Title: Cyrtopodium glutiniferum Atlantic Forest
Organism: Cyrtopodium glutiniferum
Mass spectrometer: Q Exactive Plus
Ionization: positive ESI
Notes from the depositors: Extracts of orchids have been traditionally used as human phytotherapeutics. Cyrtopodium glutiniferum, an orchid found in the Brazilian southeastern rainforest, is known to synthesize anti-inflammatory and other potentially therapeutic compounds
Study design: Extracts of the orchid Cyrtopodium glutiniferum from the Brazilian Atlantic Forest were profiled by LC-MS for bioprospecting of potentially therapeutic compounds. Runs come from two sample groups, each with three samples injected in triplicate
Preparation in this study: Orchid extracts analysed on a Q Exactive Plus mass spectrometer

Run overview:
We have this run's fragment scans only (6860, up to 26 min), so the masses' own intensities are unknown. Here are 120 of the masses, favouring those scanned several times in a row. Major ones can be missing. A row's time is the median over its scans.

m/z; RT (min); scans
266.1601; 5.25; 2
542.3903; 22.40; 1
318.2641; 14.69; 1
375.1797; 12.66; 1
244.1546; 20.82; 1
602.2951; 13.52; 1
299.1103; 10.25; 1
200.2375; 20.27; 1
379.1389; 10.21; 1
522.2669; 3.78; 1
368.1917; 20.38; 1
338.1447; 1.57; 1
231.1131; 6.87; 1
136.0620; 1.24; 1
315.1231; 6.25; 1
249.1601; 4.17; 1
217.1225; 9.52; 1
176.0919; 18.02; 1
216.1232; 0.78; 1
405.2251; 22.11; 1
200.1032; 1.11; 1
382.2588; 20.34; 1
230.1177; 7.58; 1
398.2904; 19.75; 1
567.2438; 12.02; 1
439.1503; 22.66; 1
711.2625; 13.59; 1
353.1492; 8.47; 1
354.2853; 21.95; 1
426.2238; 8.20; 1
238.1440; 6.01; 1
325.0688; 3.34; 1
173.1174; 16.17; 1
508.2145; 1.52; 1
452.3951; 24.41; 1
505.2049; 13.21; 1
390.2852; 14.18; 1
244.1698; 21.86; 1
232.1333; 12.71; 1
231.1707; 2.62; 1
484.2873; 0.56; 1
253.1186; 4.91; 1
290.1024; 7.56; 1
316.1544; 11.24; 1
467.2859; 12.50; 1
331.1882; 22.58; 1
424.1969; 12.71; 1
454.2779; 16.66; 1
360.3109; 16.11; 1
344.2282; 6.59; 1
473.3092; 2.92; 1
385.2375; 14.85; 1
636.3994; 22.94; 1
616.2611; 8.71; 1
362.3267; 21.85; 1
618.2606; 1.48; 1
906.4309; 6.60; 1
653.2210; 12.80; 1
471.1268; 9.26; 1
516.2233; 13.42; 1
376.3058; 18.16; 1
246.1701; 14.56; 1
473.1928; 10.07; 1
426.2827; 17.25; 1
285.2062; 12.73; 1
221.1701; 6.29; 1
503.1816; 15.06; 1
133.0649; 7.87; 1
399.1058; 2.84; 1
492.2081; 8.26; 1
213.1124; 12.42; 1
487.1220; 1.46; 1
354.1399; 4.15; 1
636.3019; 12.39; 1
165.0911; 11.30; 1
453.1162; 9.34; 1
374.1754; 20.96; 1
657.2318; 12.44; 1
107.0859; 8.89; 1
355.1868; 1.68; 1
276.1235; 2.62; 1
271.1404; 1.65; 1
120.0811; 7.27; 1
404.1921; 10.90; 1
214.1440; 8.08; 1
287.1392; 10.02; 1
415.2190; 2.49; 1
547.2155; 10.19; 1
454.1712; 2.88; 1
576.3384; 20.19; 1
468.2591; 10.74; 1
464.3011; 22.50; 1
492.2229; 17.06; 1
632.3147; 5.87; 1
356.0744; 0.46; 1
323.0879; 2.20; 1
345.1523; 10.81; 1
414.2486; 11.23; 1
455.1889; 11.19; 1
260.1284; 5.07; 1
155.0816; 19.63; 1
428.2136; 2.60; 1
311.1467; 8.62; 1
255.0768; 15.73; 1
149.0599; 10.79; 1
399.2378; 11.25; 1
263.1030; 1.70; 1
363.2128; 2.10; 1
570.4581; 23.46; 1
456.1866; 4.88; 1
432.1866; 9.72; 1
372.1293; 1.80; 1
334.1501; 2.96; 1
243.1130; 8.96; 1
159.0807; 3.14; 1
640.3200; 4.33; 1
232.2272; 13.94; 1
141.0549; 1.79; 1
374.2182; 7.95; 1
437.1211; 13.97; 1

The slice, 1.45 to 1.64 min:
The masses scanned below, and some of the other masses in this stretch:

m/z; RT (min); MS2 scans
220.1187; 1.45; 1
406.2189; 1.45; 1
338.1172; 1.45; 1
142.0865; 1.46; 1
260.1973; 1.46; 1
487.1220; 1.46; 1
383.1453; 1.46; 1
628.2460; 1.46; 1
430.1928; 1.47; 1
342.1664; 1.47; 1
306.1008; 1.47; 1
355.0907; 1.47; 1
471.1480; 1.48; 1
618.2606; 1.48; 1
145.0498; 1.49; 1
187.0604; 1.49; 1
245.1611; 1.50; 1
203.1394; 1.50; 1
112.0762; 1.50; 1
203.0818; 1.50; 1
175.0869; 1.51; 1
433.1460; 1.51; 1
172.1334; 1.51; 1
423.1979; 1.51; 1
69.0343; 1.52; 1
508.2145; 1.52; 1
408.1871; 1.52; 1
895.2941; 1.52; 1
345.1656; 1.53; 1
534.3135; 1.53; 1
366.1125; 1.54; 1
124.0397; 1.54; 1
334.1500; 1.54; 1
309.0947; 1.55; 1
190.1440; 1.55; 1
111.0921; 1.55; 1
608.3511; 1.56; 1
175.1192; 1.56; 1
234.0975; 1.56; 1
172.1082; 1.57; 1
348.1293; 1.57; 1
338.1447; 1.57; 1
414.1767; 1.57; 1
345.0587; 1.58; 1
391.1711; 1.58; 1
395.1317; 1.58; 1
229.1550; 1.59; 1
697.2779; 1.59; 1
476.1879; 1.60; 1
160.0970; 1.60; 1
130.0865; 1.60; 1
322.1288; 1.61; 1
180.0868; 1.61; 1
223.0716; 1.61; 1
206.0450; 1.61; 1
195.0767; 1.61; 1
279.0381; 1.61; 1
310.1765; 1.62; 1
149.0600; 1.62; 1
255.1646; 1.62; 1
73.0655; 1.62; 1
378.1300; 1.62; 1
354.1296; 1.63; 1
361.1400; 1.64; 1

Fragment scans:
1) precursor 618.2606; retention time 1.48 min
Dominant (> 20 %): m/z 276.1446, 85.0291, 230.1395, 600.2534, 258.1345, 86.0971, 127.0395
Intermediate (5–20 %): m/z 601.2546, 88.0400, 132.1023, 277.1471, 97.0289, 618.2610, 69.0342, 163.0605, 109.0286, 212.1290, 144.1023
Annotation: Likely formula C24H43NO17 ([M+H]+, ion C24H44NO17+).
Assigned peaks:
618.2610 C24H44NO17+ precursor
600.2534 C24H42NO16+ (loss of H2O)
276.1446 C12H22NO6+
258.1345 C12H20NO5+
230.1395 C11H20NO4+
212.1290 C11H18NO3+
163.0605 C6H11O5+
144.1023 C7H14NO2+
132.1023 C6H14NO2+
127.0395 C6H7O3+
109.0286 C6H5O2+
97.0289 C5H5O2+
88.0400 C3H6NO2+
86.0971 C5H12N+
85.0291 C4H5O2+
69.0342 C4H5O+

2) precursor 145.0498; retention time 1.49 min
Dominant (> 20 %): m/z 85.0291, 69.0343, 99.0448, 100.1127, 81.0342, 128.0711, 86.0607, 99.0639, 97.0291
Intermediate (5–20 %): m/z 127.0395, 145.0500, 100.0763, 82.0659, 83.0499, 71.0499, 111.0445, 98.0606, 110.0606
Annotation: Ion formula C6H9O4+; adduct and structure open.
Assigned peaks:
145.0500 C6H9O4+ precursor
127.0395 C6H7O3+ (loss of H2O)
99.0448 C5H7O2+ (loss of CH2O2)
97.0291 C5H5O2+ (loss of CH4O2)
85.0291 C4H5O2+ (loss of C2H4O2)
83.0499 C5H7O+ (loss of CH2O3)
81.0342 C5H5O+ (loss of CH2O2 + H2O)
71.0499 C4H7O+ (loss of C2H2O3)
69.0343 C4H5O+ (loss of C2H4O3)

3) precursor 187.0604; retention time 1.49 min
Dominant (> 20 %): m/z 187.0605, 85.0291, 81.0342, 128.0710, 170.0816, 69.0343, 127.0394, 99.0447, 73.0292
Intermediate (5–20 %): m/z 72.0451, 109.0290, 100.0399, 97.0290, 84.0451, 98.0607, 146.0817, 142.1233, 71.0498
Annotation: Ion formula C8H11O5+; adduct and structure open. May be an in-source fragment.
Assigned peaks:
187.0605 C8H11O5+ precursor
127.0394 C6H7O3+ (loss of C2H4O2)
109.0290 C6H5O2+ (loss of C2H6O3)
99.0447 C5H7O2+ (loss of C3H4O3)
97.0290 C5H5O2+ (loss of C3H6O3)
85.0291 C4H5O2+
81.0342 C5H5O+
73.0292 C3H5O2+
71.0498 C4H7O+
69.0343 C4H5O+

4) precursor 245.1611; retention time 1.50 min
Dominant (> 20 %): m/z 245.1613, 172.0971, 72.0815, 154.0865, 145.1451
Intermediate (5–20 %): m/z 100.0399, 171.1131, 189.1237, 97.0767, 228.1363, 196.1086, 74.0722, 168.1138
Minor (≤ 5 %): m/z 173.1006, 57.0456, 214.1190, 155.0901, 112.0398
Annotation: Likely formula C10H20N4O3 ([M+H]+, ion C10H21N4O3+).
Assigned peaks:
245.1613 C10H21N4O3+ precursor
214.1190 C9H16N3O3+ (loss of CH5N)
196.1086 C9H14N3O2+
189.1237 C8H17N2O3+ (loss of C2H4N2)
172.0971 C8H14NO3+ (loss of C2H7N3)
171.1131 C8H15N2O2+ (loss of C2H6N2O)
168.1138 C8H14N3O+ (loss of C2H7NO2)
154.0865 C8H12NO2+ (loss of C2H9N3O)
145.1451 C6H17N4+
112.0398 C5H6NO2+
100.0399 C4H6NO2+
97.0767 C5H9N2+
72.0815 C4H10N+
57.0456 C2H5N2+

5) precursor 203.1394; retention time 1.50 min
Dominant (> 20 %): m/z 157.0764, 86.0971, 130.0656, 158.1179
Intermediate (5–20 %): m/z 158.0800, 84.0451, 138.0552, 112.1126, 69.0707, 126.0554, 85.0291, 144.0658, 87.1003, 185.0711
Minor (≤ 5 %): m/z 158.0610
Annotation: Ion formula probably C9H19N2O3+. The call may need more than this one scan.

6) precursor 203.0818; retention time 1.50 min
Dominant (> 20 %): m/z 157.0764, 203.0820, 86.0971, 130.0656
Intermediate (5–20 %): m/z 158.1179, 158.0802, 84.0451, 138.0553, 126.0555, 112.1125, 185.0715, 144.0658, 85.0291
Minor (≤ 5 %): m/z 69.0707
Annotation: Ion formula C11H11N2O2+; adduct and structure open.
Candidates for C11H10N2O2 [M+H]+, with the chance of each:
Imino-tryptophan, N=C(Cc1c[nH]c2ccccc12)C(=O)O (0.07)
1,2,3,6-tetrahydropyrrolo[3,2-e]indole-2-carboxylic acid, O=C(O)C1Cc2c(ccc3[nH]ccc23)N1 (0.04)
other (0.89)
Assigned peaks:
203.0820 C11H11N2O2+ precursor
185.0715 C11H9N2O+ (loss of H2O)
157.0764 C10H9N2+ (loss of CH2O2)
138.0553 C7H8NO2+ (loss of C4H3N)
130.0656 C9H8N+ (loss of C2H3NO2)
126.0555 C6H8NO2+ (loss of C5H3N)
85.0291 C4H5O2+
84.0451 C4H6NO+

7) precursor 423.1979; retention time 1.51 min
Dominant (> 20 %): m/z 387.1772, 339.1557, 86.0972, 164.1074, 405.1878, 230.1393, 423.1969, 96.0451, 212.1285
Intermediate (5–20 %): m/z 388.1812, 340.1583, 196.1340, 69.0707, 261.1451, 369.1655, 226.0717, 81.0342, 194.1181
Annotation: Likely formula C17H30N2O10 ([M+H]+, ion C17H31N2O10+).
Candidates for C17H30N2O10 [M+H]+, with the chance of each:
N-Fructosyl isoleucylglutamate, CCC(C)C(NCC1(O)OCC(O)C(O)C1O)C(=O)NC(CCC(=O)O)C(=O)O (0.14)
CC(C)CC(NCC(=O)C(O)C(O)C(O)CO)C(=O)NC(CCC(=O)O)C(=O)O (in silico) (0.10)
other (0.76)
Assigned peaks:
423.1969 C17H31N2O10+ precursor
405.1878 C17H29N2O9+ (loss of H2O)
387.1772 C17H27N2O8+ (loss of 2 H2O)
339.1557 C16H23N2O6+
261.1451 C11H21N2O5+
230.1393 C11H20NO4+
226.0717 C10H12NO5+
212.1285 C11H18NO3+
196.1340 C11H18NO2+
194.1181 C11H16NO2+
164.1074 C10H14NO+
96.0451 C5H6NO+
86.0972 C5H12N+
81.0342 C5H5O+
69.0707 C5H9+

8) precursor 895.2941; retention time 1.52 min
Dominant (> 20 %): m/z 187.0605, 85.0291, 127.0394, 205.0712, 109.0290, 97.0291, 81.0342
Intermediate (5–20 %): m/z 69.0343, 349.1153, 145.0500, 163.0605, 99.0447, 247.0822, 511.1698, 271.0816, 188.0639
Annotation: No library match. No formula scored well. Low-mass fragments fit 145.0500 C6H9O4+, 127.0394 C6H7O3+, 109.0290 C6H5O2+, 99.0447 C5H7O2+, 97.0291 C5H5O2+, 85.0291 C4H5O2+, 81.0342 C5H5O+, 69.0343 C4H5O+.

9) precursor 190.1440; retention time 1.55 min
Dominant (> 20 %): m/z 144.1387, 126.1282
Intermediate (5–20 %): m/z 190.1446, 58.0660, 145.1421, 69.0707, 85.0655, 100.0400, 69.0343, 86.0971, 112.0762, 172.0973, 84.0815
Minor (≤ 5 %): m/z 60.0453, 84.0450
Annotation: Likely formula C9H19NO3 ([M+H]+, ion C9H20NO3+).
Candidates for C9H19NO3 [M+H]+, with the chance of each:
CCC(C)C(NC(C)CO)C(=O)O (0.10)
other (0.90)
Assigned peaks:
190.1446 C9H20NO3+ precursor
144.1387 C8H18NO+ (loss of CH2O2)
126.1282 C8H16N+ (loss of CH2O2 + H2O)
112.0762 C6H10NO+
100.0400 C4H6NO2+
86.0971 C5H12N+
85.0655 C5H9O+
84.0815 C5H10N+
84.0450 C4H6NO+
69.0707 C5H9+
69.0343 C4H5O+
60.0453 C2H6NO+
58.0660 C3H8N+

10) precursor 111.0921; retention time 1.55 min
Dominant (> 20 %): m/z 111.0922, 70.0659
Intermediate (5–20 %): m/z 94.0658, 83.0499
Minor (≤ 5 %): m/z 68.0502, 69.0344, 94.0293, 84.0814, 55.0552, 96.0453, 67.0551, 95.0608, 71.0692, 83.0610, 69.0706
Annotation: Ion formula C6H11N2+; adduct and structure open.
Assigned peaks:
111.0922 C6H11N2+ precursor
95.0608 C5H7N2+ (loss of CH4)
94.0658 C6H8N+ (loss of NH3)
84.0814 C5H10N+ (loss of HCN)
83.0610 C4H7N2+ (loss of C2H4)
70.0659 C4H8N+ (loss of C2H3N)
69.0706 C5H9+ (loss of CH2N2)
68.0502 C4H6N+ (loss of C2H5N)
67.0551 C5H7+ (loss of CH4N2)
55.0552 C4H7+ (loss of C2H4N2)

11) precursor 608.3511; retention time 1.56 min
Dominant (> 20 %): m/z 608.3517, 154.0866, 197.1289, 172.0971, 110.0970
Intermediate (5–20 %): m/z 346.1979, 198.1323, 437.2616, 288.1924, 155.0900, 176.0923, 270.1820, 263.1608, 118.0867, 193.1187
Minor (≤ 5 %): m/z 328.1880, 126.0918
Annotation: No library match. No formula scored well. Low-mass fragments fit 172.0971 C8H14NO3+, 154.0866 C8H12NO2+, 118.0867 C5H12NO2+, 110.0970 C7H12N+.

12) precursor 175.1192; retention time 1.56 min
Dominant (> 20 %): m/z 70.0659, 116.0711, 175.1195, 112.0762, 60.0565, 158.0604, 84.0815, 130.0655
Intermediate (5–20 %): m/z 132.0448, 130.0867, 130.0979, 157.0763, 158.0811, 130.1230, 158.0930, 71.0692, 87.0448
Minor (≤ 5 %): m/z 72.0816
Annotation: Tentatively Arginine, NC(N)=NCCCC(N)C(=O)O (C6H14N4O2, [M+H]+).
Candidates for C6H14N4O2 [M+H]+, with the chance of each:
Arginine, NC(N)=NCCCC(N)C(=O)O (0.51)
other (0.49)
Assigned peaks:
175.1195 C6H15N4O2+ precursor
158.0930 C6H12N3O2+ (loss of NH3)
130.0979 C5H12N3O+ (loss of CH3NO)
116.0711 C5H10NO2+ (loss of CH5N3)
87.0448 C4H7O2+ (loss of C2H8N4)
84.0815 C5H10N+ (loss of CH5N3O2)
72.0816 C4H10N+
70.0659 C4H8N+

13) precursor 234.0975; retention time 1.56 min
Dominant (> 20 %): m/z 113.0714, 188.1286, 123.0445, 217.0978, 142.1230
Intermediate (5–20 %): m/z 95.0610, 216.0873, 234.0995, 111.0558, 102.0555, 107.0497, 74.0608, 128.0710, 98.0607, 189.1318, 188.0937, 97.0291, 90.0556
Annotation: Ion formula probably C9H16NO6+. Much of the strong signal is not assigned to this ion.

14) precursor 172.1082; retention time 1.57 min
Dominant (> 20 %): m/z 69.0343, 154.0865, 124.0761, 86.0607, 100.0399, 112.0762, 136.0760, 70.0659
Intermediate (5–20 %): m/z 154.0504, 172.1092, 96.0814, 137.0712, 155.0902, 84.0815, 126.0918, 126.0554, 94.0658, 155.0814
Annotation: Ion formula C7H14N3O2+; adduct and structure open.
Assigned peaks:
172.1092 C7H14N3O2+ precursor
155.0814 C7H11N2O2+ (loss of NH3)
137.0712 C7H9N2O+ (loss of H2O + NH3)
126.0554 C6H8NO2+ (loss of CH6N2)
112.0762 C6H10NO+ (loss of CH4N2O)
100.0399 C4H6NO2+ (loss of C3H8N2)
96.0814 C6H10N+ (loss of CH4N2O2)
94.0658 C6H8N+ (loss of CH6N2O2)
86.0607 C4H8NO+ (loss of C3H6N2O)
84.0815 C5H10N+ (loss of C2H4N2O2)
70.0659 C4H8N+
69.0343 C4H5O+

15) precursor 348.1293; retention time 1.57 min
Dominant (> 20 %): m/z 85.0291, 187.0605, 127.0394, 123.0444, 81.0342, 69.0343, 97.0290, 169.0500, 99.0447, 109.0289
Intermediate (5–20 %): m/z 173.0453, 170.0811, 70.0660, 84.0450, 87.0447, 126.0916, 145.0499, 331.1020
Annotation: Ion formula C14H22NO9+; adduct and structure open.
Assigned peaks:
187.0605 C8H11O5+
173.0453 C7H9O5+
170.0811 C8H12NO3+
169.0500 C8H9O4+
145.0499 C6H9O4+
127.0394 C6H7O3+
123.0444 C7H7O2+
109.0289 C6H5O2+
99.0447 C5H7O2+
97.0290 C5H5O2+
87.0447 C4H7O2+
85.0291 C4H5O2+
81.0342 C5H5O+
69.0343 C4H5O+

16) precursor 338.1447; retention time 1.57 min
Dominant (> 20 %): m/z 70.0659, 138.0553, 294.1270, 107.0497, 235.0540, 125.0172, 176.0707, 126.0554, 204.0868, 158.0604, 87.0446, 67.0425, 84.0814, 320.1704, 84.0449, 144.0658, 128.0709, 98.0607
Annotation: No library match. No formula scored well. Low-mass fragments fit 144.0658 C6H10NO3+, 138.0553 C7H8NO2+, 128.0709 C6H10NO2+, 126.0554 C6H8NO2+, 107.0497 C7H7O+, 98.0607 C5H8NO+, 87.0446 C4H7O2+, 84.0814 C5H10N+, 84.0449 C4H6NO+, 70.0659 C4H8N+.

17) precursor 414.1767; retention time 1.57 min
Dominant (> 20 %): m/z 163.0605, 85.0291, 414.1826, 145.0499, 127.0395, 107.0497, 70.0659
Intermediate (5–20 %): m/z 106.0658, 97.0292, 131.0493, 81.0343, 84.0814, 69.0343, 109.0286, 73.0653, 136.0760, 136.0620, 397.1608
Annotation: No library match. Candidate ion formulas, none certain: C19H28NO9+ 0.69. Assuming C19H28NO9+: assigned ions: 163.0605 C6H11O5+, 145.0499 C6H9O4+, 131.0493 C9H7O+, 127.0395 C6H7O3+, 109.0286 C6H5O2+, 107.0497 C7H7O+, 97.0292 C5H5O2+, 85.0291 C4H5O2+, 81.0343 C5H5O+, 73.0653 C4H9O+, 69.0343 C4H5O+.

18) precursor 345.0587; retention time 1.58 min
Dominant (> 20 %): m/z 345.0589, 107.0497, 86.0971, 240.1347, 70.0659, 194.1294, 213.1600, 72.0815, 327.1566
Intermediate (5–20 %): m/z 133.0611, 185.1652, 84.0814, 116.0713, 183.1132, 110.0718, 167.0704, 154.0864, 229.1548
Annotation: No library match. No formula scored well. Low-mass fragments fit 116.0713 C5H10NO2+, 110.0718 C5H8N3+, 107.0497 C7H7O+, 86.0971 C5H12N+, 84.0814 C5H10N+, 72.0815 C4H10N+, 70.0659 C4H8N+.

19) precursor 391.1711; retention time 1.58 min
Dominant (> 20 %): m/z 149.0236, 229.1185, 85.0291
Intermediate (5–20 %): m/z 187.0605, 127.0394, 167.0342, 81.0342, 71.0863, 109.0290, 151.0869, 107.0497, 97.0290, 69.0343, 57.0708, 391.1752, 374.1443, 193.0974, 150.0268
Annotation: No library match. Candidate ion formulas, none certain: C16H27N2O9+ 0.90. Assuming C16H27N2O9+: assigned product ions: 229.1185 C10H17N2O4+, 193.0974 C10H13N2O2+, 187.0605 C8H11O5+, 167.0342 C8H7O4+, 151.0869 C8H11N2O+, 149.0236 C8H5O3+, 127.0394 C6H7O3+, 109.0290 C6H5O2+, 107.0497 C7H7O+, 97.0290 C5H5O2+, 85.0291 C4H5O2+, 81.0342 C5H5O+, 71.0863 C5H11+, 69.0343 C4H5O+, 57.0708 C4H9+. Losses from the precursor: C6H10O5 to 229.1185.

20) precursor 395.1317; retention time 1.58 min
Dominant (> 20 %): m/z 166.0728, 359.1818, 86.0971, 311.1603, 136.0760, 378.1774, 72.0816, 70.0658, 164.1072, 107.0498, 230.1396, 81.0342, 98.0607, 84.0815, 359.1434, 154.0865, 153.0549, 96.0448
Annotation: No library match. No formula scored well. Low-mass fragments fit 166.0728 C6H8N5O+, 164.1072 C10H14NO+, 154.0865 C8H12NO2+, 153.0549 C8H9O3+, 136.0760 C8H10NO+, 107.0498 C7H7O+, 98.0607 C5H8NO+, 96.0448 C5H6NO+, 86.0971 C5H12N+, 84.0815 C5H10N+, 81.0342 C5H5O+, 70.0658 C4H8N+.

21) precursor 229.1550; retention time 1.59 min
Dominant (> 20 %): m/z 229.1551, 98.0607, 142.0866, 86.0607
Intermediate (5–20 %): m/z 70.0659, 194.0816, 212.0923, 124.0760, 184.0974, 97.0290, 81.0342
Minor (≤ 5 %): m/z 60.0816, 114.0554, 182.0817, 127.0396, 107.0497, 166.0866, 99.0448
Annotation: Ion formula probably C11H21N2O3+.
Assigned peaks:
229.1551 C11H21N2O3+ precursor
184.0974 C9H14NO3+ (loss of C2H7N)
166.0866 C9H12NO2+
142.0866 C7H12NO2+ (loss of C4H9NO)
127.0396 C6H7O3+
124.0760 C7H10NO+
114.0554 C5H8NO2+
107.0497 C7H7O+
99.0448 C5H7O2+
98.0607 C5H8NO+
97.0290 C5H5O2+
86.0607 C4H8NO+
81.0342 C5H5O+
70.0659 C4H8N+
60.0816 C3H10N+

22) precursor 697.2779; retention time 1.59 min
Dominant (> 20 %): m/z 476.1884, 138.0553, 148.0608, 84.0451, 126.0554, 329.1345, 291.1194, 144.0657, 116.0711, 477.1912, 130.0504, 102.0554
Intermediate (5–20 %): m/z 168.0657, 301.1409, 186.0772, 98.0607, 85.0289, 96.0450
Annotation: Likely formula C27H44N4O17 ([M+H]+, ion C27H45N4O17+).
Candidates for C27H44N4O17 [M+H]+, with the chance of each:
(NAG)(NAM)-Ae, CC(=O)NC1C(OC2C(CO)OC(O)C(NC(C)=O)C2OC(C)C(=O)NC(C)C(=O)NC(CCC(=O)O)C(=O)O)OC(CO)C(O)C1O (0.46)
other (0.54)
Assigned peaks:
476.1884 C19H30N3O11+
301.1409 C13H21N2O6+
291.1194 C11H19N2O7+
186.0772 C8H12NO4+
168.0657 C8H10NO3+
148.0608 C5H10NO4+
144.0657 C6H10NO3+
138.0553 C7H8NO2+
130.0504 C5H8NO3+
126.0554 C6H8NO2+
116.0711 C5H10NO2+
102.0554 C4H8NO2+
98.0607 C5H8NO+
96.0450 C5H6NO+
85.0289 C4H5O2+
84.0451 C4H6NO+

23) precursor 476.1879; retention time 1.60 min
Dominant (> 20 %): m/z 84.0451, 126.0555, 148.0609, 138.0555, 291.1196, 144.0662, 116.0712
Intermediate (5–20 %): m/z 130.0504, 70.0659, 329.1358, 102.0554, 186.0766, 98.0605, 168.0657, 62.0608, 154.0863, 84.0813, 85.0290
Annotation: [M+H]+ of C19H29N3O11; probably (anNAM)-Ae, CC(=O)NC1C2OCC(O2)C(O)C1OC(C)C(=O)NC(C)C(=O)NC(CCC(=O)O)C(=O)O or a near isomer.
Candidates, with the chance of each:
(anNAM)-Ae, CC(=O)NC1C2OCC(O2)C(O)C1OC(C)C(=O)NC(C)C(=O)NC(CCC(=O)O)C(=O)O as [M+H]+ (0.27)
CC(=O)NC1C(O)OC(CO)C(O)C1OC(C)C(=O)NC(C)C(=O)NC(CCC(=O)O)C(=O)O as [M+H-H2O]+ (0.16)
other (0.57)
Assigned peaks:
329.1358 C14H21N2O7+
291.1196 C11H19N2O7+
186.0766 C8H12NO4+
168.0657 C8H10NO3+
154.0863 C8H12NO2+
148.0609 C5H10NO4+
144.0662 C6H10NO3+
138.0555 C7H8NO2+
130.0504 C5H8NO3+
126.0555 C6H8NO2+
116.0712 C5H10NO2+
102.0554 C4H8NO2+
98.0605 C5H8NO+
85.0290 C4H5O2+
84.0813 C5H10N+
84.0451 C4H6NO+
70.0659 C4H8N+
62.0608 C2H8NO+

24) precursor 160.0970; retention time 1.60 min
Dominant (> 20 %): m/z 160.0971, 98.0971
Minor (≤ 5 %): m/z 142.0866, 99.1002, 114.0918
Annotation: Likely formula C7H13NO3 ([M+H]+, ion C7H14NO3+).
Candidates for C7H13NO3 [M+H]+, with the chance of each:
7-amino-3-oxoheptanoic acid, NCCCCC(=O)CC(=O)O (0.10)
other (0.90)
Assigned peaks:
160.0971 C7H14NO3+ precursor
142.0866 C7H12NO2+ (loss of H2O)
114.0918 C6H12NO+ (loss of CH2O2)
98.0971 C6H12N+ (loss of CH2O3)

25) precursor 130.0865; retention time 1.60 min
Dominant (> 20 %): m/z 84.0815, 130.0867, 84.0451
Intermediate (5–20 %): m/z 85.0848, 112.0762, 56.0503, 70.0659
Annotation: Ion formula C6H12NO2+; adduct and structure open.
Assigned peaks:
130.0867 C6H12NO2+ precursor
112.0762 C6H10NO+ (loss of H2O)
84.0815 C5H10N+ (loss of CH2O2)
84.0451 C4H6NO+ (loss of C2H6O)
70.0659 C4H8N+ (loss of C2H4O2)
56.0503 C3H6N+ (loss of C3H6O2)

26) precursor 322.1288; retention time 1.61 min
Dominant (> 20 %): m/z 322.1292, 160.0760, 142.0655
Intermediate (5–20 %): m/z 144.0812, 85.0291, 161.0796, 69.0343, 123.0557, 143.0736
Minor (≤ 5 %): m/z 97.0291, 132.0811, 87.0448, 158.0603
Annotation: Likely formula C16H19NO6 ([M+H]+, ion C16H20NO6+).
Assigned peaks:
322.1292 C16H20NO6+ precursor
160.0760 C10H10NO+
158.0603 C10H8NO+
144.0812 C10H10N+
142.0655 C10H8N+
132.0811 C9H10N+
97.0291 C5H5O2+
87.0448 C4H7O2+
85.0291 C4H5O2+
69.0343 C4H5O+

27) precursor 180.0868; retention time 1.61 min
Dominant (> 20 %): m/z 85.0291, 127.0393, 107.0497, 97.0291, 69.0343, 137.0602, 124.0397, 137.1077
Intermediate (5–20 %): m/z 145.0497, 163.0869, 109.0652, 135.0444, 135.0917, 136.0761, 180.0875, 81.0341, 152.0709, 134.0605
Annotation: Ion formula C6H14NO5+; adduct and structure open.

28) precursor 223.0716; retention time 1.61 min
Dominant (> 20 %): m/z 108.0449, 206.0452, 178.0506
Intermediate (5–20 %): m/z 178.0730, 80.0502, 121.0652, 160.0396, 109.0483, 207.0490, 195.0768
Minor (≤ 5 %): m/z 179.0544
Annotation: Ion formula probably C10H11N2O4+.
Assigned peaks:
206.0452 C10H8NO4+ (loss of NH3)
195.0768 C9H11N2O3+ (loss of CO)
178.0506 C9H8NO3+ (loss of CH3NO)
160.0396 C9H6NO2+ (loss of CH5NO2)
121.0652 C8H9O+
108.0449 C6H6NO+
80.0502 C5H6N+

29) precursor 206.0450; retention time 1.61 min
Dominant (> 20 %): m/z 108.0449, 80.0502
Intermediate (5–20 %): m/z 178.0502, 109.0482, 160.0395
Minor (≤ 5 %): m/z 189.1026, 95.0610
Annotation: Ion formula C10H8NO4+; adduct and structure open.
Assigned peaks:
178.0502 C9H8NO3+ (loss of CO)
160.0395 C9H6NO2+ (loss of CH2O2)
108.0449 C6H6NO+ (loss of C4H2O3)

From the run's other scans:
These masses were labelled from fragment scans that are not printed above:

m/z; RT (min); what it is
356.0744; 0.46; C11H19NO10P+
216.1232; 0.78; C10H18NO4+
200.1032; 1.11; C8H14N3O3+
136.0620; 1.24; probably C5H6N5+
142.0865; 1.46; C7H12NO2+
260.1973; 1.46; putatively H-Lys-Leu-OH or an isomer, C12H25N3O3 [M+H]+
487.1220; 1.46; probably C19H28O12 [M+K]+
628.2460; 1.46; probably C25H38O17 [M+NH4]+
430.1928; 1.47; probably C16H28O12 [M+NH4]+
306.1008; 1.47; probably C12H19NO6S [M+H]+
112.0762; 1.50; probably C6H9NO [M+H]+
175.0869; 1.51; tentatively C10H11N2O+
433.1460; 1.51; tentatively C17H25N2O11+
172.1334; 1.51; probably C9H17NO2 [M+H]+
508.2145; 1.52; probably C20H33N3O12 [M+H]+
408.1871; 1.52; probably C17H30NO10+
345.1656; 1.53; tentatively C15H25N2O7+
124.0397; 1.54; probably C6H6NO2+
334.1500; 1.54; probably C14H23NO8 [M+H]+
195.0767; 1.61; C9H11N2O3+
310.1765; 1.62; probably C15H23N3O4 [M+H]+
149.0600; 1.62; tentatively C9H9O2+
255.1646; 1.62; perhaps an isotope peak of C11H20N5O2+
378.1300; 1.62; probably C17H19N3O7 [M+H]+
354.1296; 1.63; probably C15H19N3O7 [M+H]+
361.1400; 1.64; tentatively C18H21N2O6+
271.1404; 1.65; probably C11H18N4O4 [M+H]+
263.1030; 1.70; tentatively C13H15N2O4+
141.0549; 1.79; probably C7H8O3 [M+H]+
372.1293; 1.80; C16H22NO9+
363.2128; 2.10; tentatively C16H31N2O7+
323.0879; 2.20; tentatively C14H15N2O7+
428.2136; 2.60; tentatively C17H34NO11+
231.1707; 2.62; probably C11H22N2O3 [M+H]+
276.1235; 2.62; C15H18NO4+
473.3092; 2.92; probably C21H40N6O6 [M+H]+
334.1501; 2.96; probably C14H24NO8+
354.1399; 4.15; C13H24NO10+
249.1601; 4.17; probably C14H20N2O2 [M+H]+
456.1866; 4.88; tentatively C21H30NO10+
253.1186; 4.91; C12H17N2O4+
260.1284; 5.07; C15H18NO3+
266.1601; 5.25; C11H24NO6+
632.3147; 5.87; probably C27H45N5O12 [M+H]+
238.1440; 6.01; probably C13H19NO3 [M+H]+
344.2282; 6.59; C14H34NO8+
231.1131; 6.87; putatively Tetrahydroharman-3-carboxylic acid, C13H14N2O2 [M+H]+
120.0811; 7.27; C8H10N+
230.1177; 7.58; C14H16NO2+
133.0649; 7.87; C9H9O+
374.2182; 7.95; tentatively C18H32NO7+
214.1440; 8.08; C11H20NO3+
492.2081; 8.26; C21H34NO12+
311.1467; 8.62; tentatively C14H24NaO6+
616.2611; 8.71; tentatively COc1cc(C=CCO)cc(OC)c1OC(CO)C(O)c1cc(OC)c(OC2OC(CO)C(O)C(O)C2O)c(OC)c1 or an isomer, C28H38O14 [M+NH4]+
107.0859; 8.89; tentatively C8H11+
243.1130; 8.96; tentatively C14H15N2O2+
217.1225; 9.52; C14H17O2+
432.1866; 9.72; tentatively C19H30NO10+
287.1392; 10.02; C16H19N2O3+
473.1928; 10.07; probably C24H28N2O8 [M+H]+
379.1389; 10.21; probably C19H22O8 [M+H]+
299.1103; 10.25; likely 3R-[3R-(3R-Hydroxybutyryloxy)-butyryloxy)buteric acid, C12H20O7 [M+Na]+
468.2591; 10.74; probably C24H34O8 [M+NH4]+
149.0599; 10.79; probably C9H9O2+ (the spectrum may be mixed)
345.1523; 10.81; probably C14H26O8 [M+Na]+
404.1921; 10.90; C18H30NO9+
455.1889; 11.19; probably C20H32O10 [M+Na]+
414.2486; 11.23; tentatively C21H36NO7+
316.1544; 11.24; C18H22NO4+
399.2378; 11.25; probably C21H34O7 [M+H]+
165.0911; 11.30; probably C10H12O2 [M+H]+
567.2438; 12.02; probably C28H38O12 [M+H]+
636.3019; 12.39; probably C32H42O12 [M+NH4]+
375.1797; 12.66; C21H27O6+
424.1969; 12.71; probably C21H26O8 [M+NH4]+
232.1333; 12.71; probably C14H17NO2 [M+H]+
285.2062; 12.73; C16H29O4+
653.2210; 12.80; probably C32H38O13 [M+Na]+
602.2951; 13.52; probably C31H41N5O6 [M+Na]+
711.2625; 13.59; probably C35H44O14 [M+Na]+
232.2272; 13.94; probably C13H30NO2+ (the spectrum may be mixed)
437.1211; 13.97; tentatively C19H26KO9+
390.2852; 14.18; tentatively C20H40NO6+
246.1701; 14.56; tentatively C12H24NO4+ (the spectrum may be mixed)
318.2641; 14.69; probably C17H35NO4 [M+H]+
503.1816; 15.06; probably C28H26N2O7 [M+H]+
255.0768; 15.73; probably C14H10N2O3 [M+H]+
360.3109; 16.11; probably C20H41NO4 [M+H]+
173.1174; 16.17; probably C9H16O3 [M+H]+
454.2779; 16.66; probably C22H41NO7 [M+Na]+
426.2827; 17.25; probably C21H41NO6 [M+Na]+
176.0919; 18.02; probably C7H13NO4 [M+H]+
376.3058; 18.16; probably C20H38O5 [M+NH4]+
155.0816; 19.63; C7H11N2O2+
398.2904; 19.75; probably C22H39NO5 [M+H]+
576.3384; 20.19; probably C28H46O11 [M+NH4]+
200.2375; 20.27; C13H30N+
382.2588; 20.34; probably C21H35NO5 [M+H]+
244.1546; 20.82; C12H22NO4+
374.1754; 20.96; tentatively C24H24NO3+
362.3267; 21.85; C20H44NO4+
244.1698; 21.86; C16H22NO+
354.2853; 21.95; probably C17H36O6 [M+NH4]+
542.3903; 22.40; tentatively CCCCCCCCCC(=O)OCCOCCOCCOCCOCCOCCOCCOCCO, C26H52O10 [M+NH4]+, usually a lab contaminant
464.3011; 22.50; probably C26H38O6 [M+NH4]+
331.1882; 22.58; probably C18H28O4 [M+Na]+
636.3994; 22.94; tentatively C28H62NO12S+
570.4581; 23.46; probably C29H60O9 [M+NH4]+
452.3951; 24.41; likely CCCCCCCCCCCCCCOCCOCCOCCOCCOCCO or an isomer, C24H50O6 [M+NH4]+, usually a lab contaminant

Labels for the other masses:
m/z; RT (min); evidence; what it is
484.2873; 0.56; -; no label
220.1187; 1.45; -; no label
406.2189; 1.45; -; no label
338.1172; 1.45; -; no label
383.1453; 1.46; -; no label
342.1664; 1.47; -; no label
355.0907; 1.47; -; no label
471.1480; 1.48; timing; probably [M+Na]+ of the molecule that gives 487.1220 (C19H28O12)
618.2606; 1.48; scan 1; probably C24H43NO17 [M+H]+
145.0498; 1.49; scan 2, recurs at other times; C6H9O4+ (perhaps background, or a peak's tail)
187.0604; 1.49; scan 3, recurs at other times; C8H11O5+ (perhaps background, or a peak's tail)
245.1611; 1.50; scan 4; probably C10H20N4O3 [M+H]+
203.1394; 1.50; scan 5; tentatively C9H19N2O3+
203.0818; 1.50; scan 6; C11H11N2O2+
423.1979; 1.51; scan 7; probably C17H30N2O10 [M+H]+
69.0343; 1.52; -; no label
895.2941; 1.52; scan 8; no label
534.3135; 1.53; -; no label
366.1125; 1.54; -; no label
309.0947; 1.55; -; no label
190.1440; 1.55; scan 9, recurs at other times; probably C9H19NO3 [M+H]+ (perhaps background, or a peak's tail)
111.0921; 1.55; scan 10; C6H11N2+
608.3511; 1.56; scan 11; no label
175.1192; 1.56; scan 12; tentatively Arginine, C6H14N4O2 [M+H]+
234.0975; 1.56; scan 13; tentatively C9H16NO6+ (the spectrum may be mixed)
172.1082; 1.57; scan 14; C7H14N3O2+
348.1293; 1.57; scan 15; C14H22NO9+
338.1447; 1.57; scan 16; no label
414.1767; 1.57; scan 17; no label
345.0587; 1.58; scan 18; no label
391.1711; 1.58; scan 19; no label
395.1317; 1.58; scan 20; no label
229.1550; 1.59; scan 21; tentatively C11H21N2O3+
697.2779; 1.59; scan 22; probably C27H44N4O17 [M+H]+
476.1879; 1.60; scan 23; likely (anNAM)-Ae or an isomer, C19H29N3O11 [M+H]+
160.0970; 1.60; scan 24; probably C7H13NO3 [M+H]+
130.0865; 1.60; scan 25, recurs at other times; C6H12NO2+ (perhaps background, or a peak's tail)
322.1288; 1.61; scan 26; probably C16H19NO6 [M+H]+
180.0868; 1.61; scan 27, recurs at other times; probably C6H14NO5+ (perhaps background, or a peak's tail)
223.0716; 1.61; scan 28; tentatively C10H11N2O4+
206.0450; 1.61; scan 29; C10H8NO4+
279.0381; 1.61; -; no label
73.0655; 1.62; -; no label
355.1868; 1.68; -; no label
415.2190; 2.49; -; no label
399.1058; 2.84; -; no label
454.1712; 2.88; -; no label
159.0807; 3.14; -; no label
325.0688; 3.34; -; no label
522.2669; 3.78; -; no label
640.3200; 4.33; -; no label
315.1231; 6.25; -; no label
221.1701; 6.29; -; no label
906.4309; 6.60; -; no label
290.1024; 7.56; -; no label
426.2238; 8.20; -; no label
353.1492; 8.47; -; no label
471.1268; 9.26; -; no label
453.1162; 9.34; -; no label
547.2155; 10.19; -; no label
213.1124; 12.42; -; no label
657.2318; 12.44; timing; probably [M+K]+ of the molecule that gives 636.3019 (C32H42O12)
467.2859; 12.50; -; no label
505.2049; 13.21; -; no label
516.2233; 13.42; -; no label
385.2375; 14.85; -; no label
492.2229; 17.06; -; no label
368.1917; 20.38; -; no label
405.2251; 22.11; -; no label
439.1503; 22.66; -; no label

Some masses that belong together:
- At 1.46 min, 2 masses probably come from one molecule, C19H28O12: 487.1220 [M+K]+ and 471.1480 [M+Na]+.
- At 12.39 min, 2 masses probably come from one molecule, C32H42O12: 636.3019 [M+NH4]+ and 657.2318 [M+K]+.